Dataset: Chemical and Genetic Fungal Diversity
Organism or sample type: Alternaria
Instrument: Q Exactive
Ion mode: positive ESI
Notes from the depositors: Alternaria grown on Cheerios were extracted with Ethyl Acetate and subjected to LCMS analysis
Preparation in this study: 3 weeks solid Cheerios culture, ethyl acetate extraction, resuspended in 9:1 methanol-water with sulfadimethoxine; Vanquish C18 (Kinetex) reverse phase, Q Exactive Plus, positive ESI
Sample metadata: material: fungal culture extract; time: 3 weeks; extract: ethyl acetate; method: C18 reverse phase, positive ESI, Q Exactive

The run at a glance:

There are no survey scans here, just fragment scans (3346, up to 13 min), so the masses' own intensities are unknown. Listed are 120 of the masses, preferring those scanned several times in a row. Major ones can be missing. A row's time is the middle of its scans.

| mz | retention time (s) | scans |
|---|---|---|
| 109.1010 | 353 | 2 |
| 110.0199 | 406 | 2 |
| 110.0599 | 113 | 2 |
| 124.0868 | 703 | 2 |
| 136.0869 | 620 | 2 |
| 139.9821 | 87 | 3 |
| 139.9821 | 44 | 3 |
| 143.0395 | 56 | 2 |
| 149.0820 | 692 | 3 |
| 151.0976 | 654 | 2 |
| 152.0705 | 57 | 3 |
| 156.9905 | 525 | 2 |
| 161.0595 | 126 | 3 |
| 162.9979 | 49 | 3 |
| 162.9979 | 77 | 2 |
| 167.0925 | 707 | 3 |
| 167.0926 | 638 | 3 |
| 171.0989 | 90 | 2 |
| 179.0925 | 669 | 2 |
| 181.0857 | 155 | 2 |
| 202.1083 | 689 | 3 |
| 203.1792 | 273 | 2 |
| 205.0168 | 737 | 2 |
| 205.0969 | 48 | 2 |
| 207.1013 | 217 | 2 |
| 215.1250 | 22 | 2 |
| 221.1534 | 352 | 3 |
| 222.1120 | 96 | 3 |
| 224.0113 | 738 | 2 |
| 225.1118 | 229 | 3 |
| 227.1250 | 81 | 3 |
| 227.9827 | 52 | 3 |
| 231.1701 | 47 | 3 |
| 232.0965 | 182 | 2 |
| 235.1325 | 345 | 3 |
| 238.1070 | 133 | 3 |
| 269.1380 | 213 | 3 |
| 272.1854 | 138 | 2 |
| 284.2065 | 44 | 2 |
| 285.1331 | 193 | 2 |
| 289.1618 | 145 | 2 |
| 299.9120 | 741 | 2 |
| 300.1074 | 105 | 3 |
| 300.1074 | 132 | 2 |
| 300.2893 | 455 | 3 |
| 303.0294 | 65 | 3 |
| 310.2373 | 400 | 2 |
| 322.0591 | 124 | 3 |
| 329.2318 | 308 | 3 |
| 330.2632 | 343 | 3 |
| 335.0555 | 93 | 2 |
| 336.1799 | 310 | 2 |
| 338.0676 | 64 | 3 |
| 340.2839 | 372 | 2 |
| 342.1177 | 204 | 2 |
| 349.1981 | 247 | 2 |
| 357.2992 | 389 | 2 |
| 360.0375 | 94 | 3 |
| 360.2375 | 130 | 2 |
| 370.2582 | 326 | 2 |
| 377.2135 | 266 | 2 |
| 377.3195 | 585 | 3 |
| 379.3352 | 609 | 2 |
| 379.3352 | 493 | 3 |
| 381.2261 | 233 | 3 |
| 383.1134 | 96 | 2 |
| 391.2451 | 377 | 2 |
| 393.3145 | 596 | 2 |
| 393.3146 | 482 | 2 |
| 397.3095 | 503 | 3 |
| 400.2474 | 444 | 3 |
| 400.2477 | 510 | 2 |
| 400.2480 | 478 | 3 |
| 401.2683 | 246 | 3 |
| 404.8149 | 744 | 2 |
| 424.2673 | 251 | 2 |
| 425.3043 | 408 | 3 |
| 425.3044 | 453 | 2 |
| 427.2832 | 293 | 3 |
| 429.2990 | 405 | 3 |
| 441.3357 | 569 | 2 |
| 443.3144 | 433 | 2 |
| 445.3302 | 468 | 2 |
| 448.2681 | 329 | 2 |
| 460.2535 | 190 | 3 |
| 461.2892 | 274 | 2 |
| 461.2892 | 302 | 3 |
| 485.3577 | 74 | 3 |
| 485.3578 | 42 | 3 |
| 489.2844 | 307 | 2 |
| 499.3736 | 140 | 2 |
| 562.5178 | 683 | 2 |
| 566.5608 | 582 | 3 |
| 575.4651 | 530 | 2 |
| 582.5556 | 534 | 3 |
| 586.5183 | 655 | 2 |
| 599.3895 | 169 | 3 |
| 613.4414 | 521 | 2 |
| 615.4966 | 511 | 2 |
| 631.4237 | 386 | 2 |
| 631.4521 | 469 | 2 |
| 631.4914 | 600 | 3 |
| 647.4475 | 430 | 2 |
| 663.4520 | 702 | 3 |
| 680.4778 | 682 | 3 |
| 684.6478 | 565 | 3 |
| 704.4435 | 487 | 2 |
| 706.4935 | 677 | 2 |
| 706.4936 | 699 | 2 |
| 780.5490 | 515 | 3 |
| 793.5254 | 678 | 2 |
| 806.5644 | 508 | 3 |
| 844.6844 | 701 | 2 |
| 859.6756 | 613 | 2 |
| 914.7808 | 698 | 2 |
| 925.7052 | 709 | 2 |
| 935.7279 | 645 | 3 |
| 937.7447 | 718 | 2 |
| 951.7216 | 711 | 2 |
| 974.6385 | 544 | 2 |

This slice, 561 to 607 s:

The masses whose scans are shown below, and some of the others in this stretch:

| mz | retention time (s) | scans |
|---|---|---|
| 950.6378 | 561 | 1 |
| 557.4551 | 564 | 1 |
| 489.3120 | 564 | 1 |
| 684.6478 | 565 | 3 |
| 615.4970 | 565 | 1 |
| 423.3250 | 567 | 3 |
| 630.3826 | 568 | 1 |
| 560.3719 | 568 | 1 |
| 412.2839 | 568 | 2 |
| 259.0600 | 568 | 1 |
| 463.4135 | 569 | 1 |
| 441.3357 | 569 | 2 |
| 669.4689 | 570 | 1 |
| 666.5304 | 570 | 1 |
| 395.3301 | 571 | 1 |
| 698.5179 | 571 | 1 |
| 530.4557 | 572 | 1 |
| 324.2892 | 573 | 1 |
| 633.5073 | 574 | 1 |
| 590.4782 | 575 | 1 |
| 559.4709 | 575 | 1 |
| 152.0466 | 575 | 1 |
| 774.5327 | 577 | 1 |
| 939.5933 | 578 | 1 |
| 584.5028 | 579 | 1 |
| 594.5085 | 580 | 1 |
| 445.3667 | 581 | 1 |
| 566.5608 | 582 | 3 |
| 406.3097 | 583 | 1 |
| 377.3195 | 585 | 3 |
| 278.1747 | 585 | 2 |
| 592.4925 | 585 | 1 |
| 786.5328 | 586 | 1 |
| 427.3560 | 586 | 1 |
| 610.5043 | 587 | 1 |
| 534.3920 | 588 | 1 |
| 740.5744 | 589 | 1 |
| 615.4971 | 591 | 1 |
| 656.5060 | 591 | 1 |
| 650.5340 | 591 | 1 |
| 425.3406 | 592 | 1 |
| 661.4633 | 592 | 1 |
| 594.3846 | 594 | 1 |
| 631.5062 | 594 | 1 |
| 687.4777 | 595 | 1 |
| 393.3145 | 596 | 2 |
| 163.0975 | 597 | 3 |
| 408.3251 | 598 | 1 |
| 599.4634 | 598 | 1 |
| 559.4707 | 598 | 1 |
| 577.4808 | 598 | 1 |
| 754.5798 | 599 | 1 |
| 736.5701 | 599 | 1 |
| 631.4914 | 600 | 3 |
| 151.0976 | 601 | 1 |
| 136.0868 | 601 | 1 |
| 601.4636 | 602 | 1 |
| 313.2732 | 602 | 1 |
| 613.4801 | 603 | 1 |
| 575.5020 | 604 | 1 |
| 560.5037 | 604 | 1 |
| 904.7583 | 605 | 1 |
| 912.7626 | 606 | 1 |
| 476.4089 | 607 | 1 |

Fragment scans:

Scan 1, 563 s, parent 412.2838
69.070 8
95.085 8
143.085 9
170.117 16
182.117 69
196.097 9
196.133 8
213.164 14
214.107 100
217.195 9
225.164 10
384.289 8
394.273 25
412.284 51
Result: The ion is C26H38NO3+.
Assigned peaks:
- 69.070 C5H9+
- 95.085 C7H11+
- 143.085 C11H11+
- 170.117 C9H16NO2+
- 182.117 C10H16NO2+
- 196.097 C10H14NO3+
- 196.133 C11H18NO2+
- 213.164 C16H21+
- 217.195 C16H25+
- 225.164 C17H21+
- 384.289 C25H38NO2+
- 394.273 C26H36NO2+
- 412.284 precursor

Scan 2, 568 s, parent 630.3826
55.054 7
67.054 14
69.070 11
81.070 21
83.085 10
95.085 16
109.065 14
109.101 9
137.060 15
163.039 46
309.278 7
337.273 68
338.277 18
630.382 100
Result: C31H53N5NaO7+; most likely C31H53N5O7 as [M+Na]+. No structure assigned. Another ion of the same compound would help confirm this.
Assigned peaks:
- 55.054 C4H7+
- 67.054 C5H7+
- 69.070 C5H9+
- 81.070 C6H9+
- 83.085 C6H11+
- 95.085 C7H11+
- 109.065 C7H9O+
- 109.101 C8H13+
- 137.060 C8H9O2+
- 163.039 C9H7O3+
- 309.278 C20H37O2+
- 337.273 C21H37O3+
- 630.382 precursor

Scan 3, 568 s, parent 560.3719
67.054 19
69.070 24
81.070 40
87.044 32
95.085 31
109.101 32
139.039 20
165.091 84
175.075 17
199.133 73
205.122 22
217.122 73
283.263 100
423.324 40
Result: Tentative formulas, best first: C36H50NO4+, score 0.61. If C36H50NO4+: fragment formulas: 423.324 C29H43O2+, 283.263 C18H35O2+, 217.122 C14H17O2+, 205.122 C13H17O2+, 199.133 C11H19O3+, 175.075 C11H11O2+, 165.091 C10H13O2+, 139.039 C7H7O3+, 109.101 C8H13+, 95.085 C7H11+, 87.044 C4H7O2+, 81.070 C6H9+, 69.070 C5H9+, 67.054 C5H7+.

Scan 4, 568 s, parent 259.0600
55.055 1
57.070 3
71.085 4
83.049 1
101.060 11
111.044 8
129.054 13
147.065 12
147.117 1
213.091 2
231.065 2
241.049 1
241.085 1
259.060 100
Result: Best ion formula, uncertain: C14H11O5+.

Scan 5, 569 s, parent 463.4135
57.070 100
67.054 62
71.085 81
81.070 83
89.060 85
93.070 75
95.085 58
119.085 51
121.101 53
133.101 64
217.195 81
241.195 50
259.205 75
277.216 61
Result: Best ion formula, uncertain: C30H55O3+.
Assigned peaks:
- 57.070 C4H9+
- 67.054 C5H7+
- 71.085 C5H11+
- 81.070 C6H9+
- 93.070 C7H9+
- 95.085 C7H11+
- 119.085 C9H11+
- 133.101 C10H13+
- 217.195 C16H25+
- 241.195 C18H25+
- 277.216 C18H29O2+

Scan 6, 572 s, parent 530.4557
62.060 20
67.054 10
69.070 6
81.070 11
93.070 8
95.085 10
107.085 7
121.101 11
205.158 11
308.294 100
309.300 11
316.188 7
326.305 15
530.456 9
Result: Best formula C34H59NO3 as [M+H]+; not identified further.
Assigned peaks:
- 62.060 C2H8NO+
- 67.054 C5H7+
- 69.070 C5H9+
- 81.070 C6H9+
- 93.070 C7H9+
- 95.085 C7H11+
- 107.085 C8H11+
- 205.158 C14H21O+
- 308.294 C20H38NO+
- 326.305 C20H40NO2+
- 530.456 precursor

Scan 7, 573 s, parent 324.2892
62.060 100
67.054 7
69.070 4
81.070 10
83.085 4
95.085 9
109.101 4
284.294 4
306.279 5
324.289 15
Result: [M+H]+ of NAE 18:2, C20H37NO2.
Assigned peaks:
- 62.060 C2H8NO+
- 67.054 C5H7+
- 69.070 C5H9+
- 81.070 C6H9+
- 95.085 C7H11+
- 109.101 C8H13+
- 306.279 C20H36NO+
- 324.289 precursor

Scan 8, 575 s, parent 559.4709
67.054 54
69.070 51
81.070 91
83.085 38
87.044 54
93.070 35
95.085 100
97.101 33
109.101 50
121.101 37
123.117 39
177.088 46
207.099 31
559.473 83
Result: Best ion formula, uncertain: C36H63O4+.
Assigned peaks:
- 67.054 C5H7+
- 69.070 C5H9+
- 81.070 C6H9+
- 83.085 C6H11+
- 87.044 C4H7O2+
- 93.070 C7H9+
- 95.085 C7H11+
- 97.101 C7H13+
- 109.101 C8H13+
- 123.117 C9H15+
- 559.473 precursor

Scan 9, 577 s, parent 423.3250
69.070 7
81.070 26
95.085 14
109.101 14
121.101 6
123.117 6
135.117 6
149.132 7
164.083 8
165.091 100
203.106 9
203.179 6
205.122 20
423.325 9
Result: The ion is C29H43O2+.
Assigned peaks:
- 69.070 C5H9+
- 81.070 C6H9+
- 95.085 C7H11+
- 109.101 C8H13+
- 123.117 C9H15+
- 135.117 C10H15+
- 149.132 C11H17+
- 165.091 C10H13O2+
- 203.106 C13H15O2+
- 203.179 C15H23+
- 205.122 C13H17O2+
- 423.325 precursor

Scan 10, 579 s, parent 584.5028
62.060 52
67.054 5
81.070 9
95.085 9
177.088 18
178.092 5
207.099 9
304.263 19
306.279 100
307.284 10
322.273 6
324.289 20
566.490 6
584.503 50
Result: C38H66NO3+; most likely C38H65NO3 as [M+H]+. No structure assigned.
Assigned peaks:
- 62.060 C2H8NO+
- 67.054 C5H7+
- 81.070 C6H9+
- 95.085 C7H11+
- 304.263 C20H34NO+
- 306.279 C20H36NO+
- 322.273 C20H36NO2+
- 324.289 C20H38NO2+
- 584.503 precursor
Candidates for C38H65NO3 [M+H]+, with the chance of each:
- CCC=CCC=CCC=CCCCCCCCC(=O)OCCNC(=O)CCCCCCCC=CCC=CCCCCC (in silico), p=10%
- CCC=CCC=CCC=CCCCCCCCC(=O)N(CCO)C(=O)CCCCCCCC=CCC=CCCCCC (in silico), p=5%
- none of these, p=85%

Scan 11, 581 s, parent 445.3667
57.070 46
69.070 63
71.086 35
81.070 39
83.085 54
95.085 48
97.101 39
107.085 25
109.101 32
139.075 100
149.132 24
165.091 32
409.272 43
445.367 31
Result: The ion is C29H49O3+.
Assigned peaks:
- 57.070 C4H9+
- 69.070 C5H9+
- 71.086 C5H11+
- 81.070 C6H9+
- 83.085 C6H11+
- 95.085 C7H11+
- 97.101 C7H13+
- 107.085 C8H11+
- 109.101 C8H13+
- 139.075 C8H11O2+
- 149.132 C11H17+
- 165.091 C10H13O2+
- 445.367 precursor

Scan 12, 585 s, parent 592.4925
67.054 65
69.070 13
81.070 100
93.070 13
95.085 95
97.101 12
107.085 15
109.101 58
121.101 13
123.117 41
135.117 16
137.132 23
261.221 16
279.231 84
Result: C36H66NO5+; most likely C36H62O5 as [M+NH4]+. No structure assigned.
Assigned peaks:
- 67.054 C5H7+
- 69.070 C5H9+
- 81.070 C6H9+
- 93.070 C7H9+
- 95.085 C7H11+
- 97.101 C7H13+
- 107.085 C8H11+
- 109.101 C8H13+
- 123.117 C9H15+
- 135.117 C10H15+
- 137.132 C10H17+
- 261.221 C18H29O+
- 279.231 C18H31O2+

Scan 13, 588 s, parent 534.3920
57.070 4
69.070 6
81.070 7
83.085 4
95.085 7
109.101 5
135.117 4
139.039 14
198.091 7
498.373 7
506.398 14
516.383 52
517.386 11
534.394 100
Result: C35H52NO3+; most likely C35H51NO3 as [M+H]+. No structure assigned.
Assigned peaks:
- 57.070 C4H9+
- 69.070 C5H9+
- 81.070 C6H9+
- 83.085 C6H11+
- 95.085 C7H11+
- 109.101 C8H13+
- 135.117 C10H15+
- 139.039 C7H7O3+
- 198.091 C13H12NO+
- 498.373 C35H48NO+
- 506.398 C34H52NO2+
- 516.383 C35H50NO2+
- 534.394 precursor
Candidates for C35H51NO3 [M+H]+, with the chance of each:
- CC(C)CCCC(C)C1CCC2C3CCC4CC(=O)C(C5(O)C(=O)Nc6ccccc65)CC4(C)C3CCC12C, p=11%
- none of these, p=89%

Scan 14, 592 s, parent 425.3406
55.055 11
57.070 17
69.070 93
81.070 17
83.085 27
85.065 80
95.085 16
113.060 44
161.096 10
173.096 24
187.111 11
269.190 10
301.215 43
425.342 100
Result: C29H45O2+; most likely C29H44O2 as [M+H]+. No structure assigned.
Assigned peaks:
- 55.055 C4H7+
- 57.070 C4H9+
- 69.070 C5H9+
- 81.070 C6H9+
- 83.085 C6H11+
- 85.065 C5H9O+
- 95.085 C7H11+
- 113.060 C6H9O2+
- 161.096 C11H13O+
- 173.096 C12H13O+
- 187.111 C13H15O+
- 269.190 C19H25O+
- 301.215 C20H29O2+
- 425.342 precursor

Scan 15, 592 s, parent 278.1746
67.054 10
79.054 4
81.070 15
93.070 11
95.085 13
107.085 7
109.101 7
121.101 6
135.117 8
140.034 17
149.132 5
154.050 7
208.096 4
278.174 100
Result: C16H24NO3+; most likely C16H23NO3 as [M+H]+. No structure assigned.
Assigned peaks:
- 67.054 C5H7+
- 79.054 C6H7+
- 81.070 C6H9+
- 93.070 C7H9+
- 95.085 C7H11+
- 107.085 C8H11+
- 109.101 C8H13+
- 135.117 C10H15+
- 140.034 C6H6NO3+
- 149.132 C11H17+
- 154.050 C7H8NO3+
- 208.096 C11H14NO3+
- 278.174 precursor
Candidates for C16H23NO3 [M+H]+, with the chance of each:
- Cordypyridone B, C=CC1(C)CC(C)CC(C)C1c1c(O)ccn(O)c1=O, p=18%
- CC1CC(C)C2c3c(ccn(O)c3=O)OC(C)C2(C)C1, p=8%
- Asperpyridone A, COn1ccc2c(c1=O)C1C(C)CC(C)CC1C(C)O2, p=4%
- Hypocrellutin A, CC1CC(C)C2c3c(ccn(O)c3=O)OC(C)(C1)C2C, p=4%
- Methyl pyridoxatin, C=CC1CC(C)CC(C)C1c1c(O)ccn(OC)c1=O, p=3%
- none of these, p=63%

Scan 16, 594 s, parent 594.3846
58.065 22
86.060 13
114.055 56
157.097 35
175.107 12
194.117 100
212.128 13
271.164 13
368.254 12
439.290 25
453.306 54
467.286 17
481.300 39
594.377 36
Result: C30H52N5O7+; most likely C30H51N5O7 as [M+H]+. No structure assigned.
Assigned peaks:
- 58.065 C3H8N+
- 86.060 C4H8NO+
- 114.055 C5H8NO2+
- 157.097 C7H13N2O2+
- 175.107 C7H15N2O3+
- 194.117 C11H16NO2+
- 212.128 C11H18NO3+
- 271.164 C13H23N2O4+
- 368.254 C19H34N3O4+
- 439.290 C22H39N4O5+
- 453.306 C23H41N4O5+
- 467.286 C23H39N4O6+
- 481.300 C24H41N4O6+

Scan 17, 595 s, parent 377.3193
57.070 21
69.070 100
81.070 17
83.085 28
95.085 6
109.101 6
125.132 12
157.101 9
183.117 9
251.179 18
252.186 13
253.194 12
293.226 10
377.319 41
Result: The ion is C28H41+.
Assigned peaks:
- 57.070 C4H9+
- 69.070 C5H9+
- 81.070 C6H9+
- 83.085 C6H11+
- 95.085 C7H11+
- 109.101 C8H13+
- 125.132 C9H17+
- 157.101 C12H13+
- 183.117 C14H15+
- 251.179 C19H23+
- 252.186 C19H24+•
- 253.194 C19H25+
- 293.226 C22H29+
- 377.319 precursor

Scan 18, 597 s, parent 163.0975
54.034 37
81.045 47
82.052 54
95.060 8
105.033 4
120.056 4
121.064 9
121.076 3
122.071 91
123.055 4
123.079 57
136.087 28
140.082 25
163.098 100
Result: The ion is C8H11N4+.
Assigned peaks:
- 54.034 C3H4N+
- 81.045 C4H5N2+
- 95.060 C5H7N2+
- 120.056 C6H6N3+
- 122.071 C6H8N3+
- 123.079 C6H9N3+•
- 136.087 C7H10N3+
- 163.098 precursor

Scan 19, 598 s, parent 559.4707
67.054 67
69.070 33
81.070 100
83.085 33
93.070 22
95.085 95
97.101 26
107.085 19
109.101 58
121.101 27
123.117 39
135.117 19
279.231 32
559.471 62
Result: Best ion formula, uncertain: C36H63O4+.
Assigned peaks:
- 67.054 C5H7+
- 69.070 C5H9+
- 81.070 C6H9+
- 83.085 C6H11+
- 93.070 C7H9+
- 95.085 C7H11+
- 97.101 C7H13+
- 107.085 C8H11+
- 109.101 C8H13+
- 123.117 C9H15+
- 135.117 C10H15+
- 279.231 C18H31O2+
- 559.471 precursor

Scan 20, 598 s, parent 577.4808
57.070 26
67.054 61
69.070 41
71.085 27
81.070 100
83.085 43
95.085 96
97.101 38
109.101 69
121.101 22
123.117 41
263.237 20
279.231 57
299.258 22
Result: Best ion formula, uncertain: C36H65O5+. Another ion of the same compound would help confirm this.
Assigned peaks:
- 57.070 C4H9+
- 67.054 C5H7+
- 69.070 C5H9+
- 71.085 C5H11+
- 81.070 C6H9+
- 83.085 C6H11+
- 95.085 C7H11+
- 97.101 C7H13+
- 109.101 C8H13+
- 123.117 C9H15+
- 263.237 C18H31O+
- 279.231 C18H31O2+
- 299.258 C18H35O3+

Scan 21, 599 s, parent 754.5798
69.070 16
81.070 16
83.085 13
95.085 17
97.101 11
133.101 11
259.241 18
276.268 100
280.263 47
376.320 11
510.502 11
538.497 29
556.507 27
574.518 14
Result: C43H80NO9+; most likely C43H79NO9 as [M+H]+. No structure assigned.
Assigned peaks:
- 69.070 C5H9+
- 81.070 C6H9+
- 83.085 C6H11+
- 95.085 C7H11+
- 97.101 C7H13+
- 133.101 C10H13+
- 259.241 C19H31+
- 276.268 C19H34N+
- 280.263 C18H34NO+
- 376.320 C24H42NO2+
- 510.502 C36H64N+
- 556.507 C37H66NO2+
- 574.518 C37H68NO3+

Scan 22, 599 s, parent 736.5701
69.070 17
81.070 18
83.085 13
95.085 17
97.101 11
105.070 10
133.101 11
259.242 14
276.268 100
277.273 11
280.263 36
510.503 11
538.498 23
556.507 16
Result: Comes out with scan 21, and the two masses fit one molecule, C43H79NO9, as [M+H]+ there and [M+H-H2O]+ here. So this ion is probably C43H78NO8+.
Assigned peaks:
- 69.070 C5H9+
- 81.070 C6H9+
- 83.085 C6H11+
- 95.085 C7H11+
- 97.101 C7H13+
- 105.070 C8H9+
- 133.101 C10H13+
- 259.242 C19H31+
- 276.268 C19H34N+
- 280.263 C18H34NO+
- 510.503 C36H64N+
- 538.498 C37H64NO+
- 556.507 C37H66NO2+

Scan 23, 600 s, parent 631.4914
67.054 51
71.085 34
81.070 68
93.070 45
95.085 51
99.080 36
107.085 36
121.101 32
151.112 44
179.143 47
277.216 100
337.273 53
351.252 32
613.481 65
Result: The ion is C39H67O6+.
Assigned peaks:
- 67.054 C5H7+
- 71.085 C5H11+
- 81.070 C6H9+
- 93.070 C7H9+
- 95.085 C7H11+
- 99.080 C6H11O+
- 107.085 C8H11+
- 151.112 C10H15O+
- 179.143 C12H19O+
- 277.216 C18H29O2+
- 337.273 C21H37O3+
- 351.252 C21H35O4+
- 613.481 C39H65O5+

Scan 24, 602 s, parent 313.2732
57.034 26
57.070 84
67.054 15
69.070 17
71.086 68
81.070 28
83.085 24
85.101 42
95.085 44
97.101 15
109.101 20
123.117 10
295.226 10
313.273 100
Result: The ion is C19H37O3+.
Assigned peaks:
- 57.034 C3H5O+
- 57.070 C4H9+
- 67.054 C5H7+
- 69.070 C5H9+
- 71.086 C5H11+
- 81.070 C6H9+
- 83.085 C6H11+
- 85.101 C6H13+
- 95.085 C7H11+
- 97.101 C7H13+
- 109.101 C8H13+
- 123.117 C9H15+
- 313.273 precursor

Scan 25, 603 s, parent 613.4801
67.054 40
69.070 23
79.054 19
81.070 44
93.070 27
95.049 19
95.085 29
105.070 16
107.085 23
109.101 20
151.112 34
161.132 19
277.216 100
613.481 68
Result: Best ion formula, uncertain: C39H65O5+. Another ion of the same compound would help confirm this.
Assigned peaks:
- 67.054 C5H7+
- 69.070 C5H9+
- 79.054 C6H7+
- 81.070 C6H9+
- 93.070 C7H9+
- 95.049 C6H7O+
- 95.085 C7H11+
- 105.070 C8H9+
- 107.085 C8H11+
- 109.101 C8H13+
- 151.112 C10H15O+
- 161.132 C12H17+
- 277.216 C18H29O2+
- 613.481 precursor

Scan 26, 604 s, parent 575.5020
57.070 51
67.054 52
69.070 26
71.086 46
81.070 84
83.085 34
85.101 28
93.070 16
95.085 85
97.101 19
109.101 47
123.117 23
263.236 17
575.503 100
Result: The ion is C37H67O4+.
Assigned peaks:
- 57.070 C4H9+
- 67.054 C5H7+
- 69.070 C5H9+
- 71.086 C5H11+
- 81.070 C6H9+
- 83.085 C6H11+
- 85.101 C6H13+
- 93.070 C7H9+
- 95.085 C7H11+
- 97.101 C7H13+
- 109.101 C8H13+
- 123.117 C9H15+
- 263.236 C18H31O+
- 575.503 precursor

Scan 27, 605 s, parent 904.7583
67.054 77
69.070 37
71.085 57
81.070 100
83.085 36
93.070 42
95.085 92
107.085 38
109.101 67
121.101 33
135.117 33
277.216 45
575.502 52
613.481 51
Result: Best ion formula, uncertain: C55H102NO8+.
Assigned peaks:
- 67.054 C5H7+
- 69.070 C5H9+
- 71.085 C5H11+
- 81.070 C6H9+
- 83.085 C6H11+
- 93.070 C7H9+
- 95.085 C7H11+
- 107.085 C8H11+
- 109.101 C8H13+
- 135.117 C10H15+
- 277.216 C18H29O2+
- 575.502 C37H67O4+

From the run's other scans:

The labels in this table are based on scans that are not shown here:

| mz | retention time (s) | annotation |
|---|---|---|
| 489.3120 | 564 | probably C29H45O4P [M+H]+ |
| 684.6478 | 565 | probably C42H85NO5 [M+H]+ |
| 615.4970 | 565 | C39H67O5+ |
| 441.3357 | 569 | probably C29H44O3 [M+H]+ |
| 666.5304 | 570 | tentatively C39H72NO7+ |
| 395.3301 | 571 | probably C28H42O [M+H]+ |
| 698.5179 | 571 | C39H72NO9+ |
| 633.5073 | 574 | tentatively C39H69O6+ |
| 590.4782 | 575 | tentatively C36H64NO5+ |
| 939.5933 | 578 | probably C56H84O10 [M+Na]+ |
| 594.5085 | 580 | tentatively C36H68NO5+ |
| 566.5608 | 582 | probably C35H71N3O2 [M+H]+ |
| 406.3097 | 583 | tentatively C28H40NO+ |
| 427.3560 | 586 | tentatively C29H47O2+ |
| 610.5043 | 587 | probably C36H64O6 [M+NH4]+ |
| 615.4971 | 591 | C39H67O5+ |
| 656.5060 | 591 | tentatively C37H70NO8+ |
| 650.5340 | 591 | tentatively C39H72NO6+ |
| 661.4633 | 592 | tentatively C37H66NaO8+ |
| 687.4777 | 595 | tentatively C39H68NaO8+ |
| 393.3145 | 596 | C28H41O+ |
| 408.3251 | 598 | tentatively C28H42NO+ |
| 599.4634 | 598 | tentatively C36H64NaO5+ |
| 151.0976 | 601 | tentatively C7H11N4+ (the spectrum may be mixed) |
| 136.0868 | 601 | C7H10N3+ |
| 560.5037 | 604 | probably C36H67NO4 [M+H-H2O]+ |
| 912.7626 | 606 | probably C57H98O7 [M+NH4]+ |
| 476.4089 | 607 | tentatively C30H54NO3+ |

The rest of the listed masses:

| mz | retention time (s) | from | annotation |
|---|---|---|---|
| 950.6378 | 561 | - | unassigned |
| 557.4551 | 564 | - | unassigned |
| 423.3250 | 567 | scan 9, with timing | probably [M+H-H2O]+ of the molecule that gives 441.3357 (C29H44O3) |
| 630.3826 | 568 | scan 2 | probably C31H53N5O7 [M+Na]+ |
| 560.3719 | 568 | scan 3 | unassigned |
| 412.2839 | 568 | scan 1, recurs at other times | C26H38NO3+ (perhaps background, or a peak's tail) |
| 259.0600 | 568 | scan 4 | tentatively C14H11O5+ |
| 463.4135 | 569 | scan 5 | tentatively C30H55O3+ |
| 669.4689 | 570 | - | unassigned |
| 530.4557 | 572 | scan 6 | probably C34H59NO3 [M+H]+ |
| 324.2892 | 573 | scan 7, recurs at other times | NAE 18:2, C20H37NO2 [M+H]+ (perhaps background, or a peak's tail) |
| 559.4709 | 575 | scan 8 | tentatively C36H63O4+ |
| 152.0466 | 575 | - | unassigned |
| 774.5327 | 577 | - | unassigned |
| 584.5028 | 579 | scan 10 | probably C38H65NO3 [M+H]+ |
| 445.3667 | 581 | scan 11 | C29H49O3+ |
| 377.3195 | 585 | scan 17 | C28H41+ |
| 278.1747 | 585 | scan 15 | probably C16H23NO3 [M+H]+ |
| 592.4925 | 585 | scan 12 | probably C36H62O5 [M+NH4]+ |
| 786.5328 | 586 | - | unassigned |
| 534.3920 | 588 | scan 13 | probably C35H51NO3 [M+H]+ |
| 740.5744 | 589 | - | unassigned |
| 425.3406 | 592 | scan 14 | probably C29H44O2 [M+H]+ |
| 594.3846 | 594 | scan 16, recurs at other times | probably C30H51N5O7 [M+H]+ (perhaps background, or a peak's tail) |
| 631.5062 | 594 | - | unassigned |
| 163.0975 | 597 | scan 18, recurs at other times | C8H11N4+ (perhaps background, or a peak's tail) |
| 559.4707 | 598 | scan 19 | tentatively C36H63O4+ |
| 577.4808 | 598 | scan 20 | tentatively C36H65O5+ |
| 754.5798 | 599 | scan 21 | probably C43H79NO9 [M+H]+ |
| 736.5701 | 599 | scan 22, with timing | probably [M+H-H2O]+ of the molecule that gives 754.5798 (C43H79NO9) |
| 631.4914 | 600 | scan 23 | C39H67O6+ |
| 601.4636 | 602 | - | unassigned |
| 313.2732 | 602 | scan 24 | C19H37O3+ |
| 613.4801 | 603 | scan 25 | tentatively C39H65O5+ |
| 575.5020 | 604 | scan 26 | C37H67O4+ |
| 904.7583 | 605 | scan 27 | tentatively C55H102NO8+ |

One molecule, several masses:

- At 569 s, 2 masses probably come from one molecule, C29H44O3: 441.3357 [M+H]+ and 423.3250 [M+H-H2O]+.
- At 599 s, 2 masses probably come from one molecule, C43H79NO9: 754.5798 [M+H]+ and 736.5701 [M+H-H2O]+.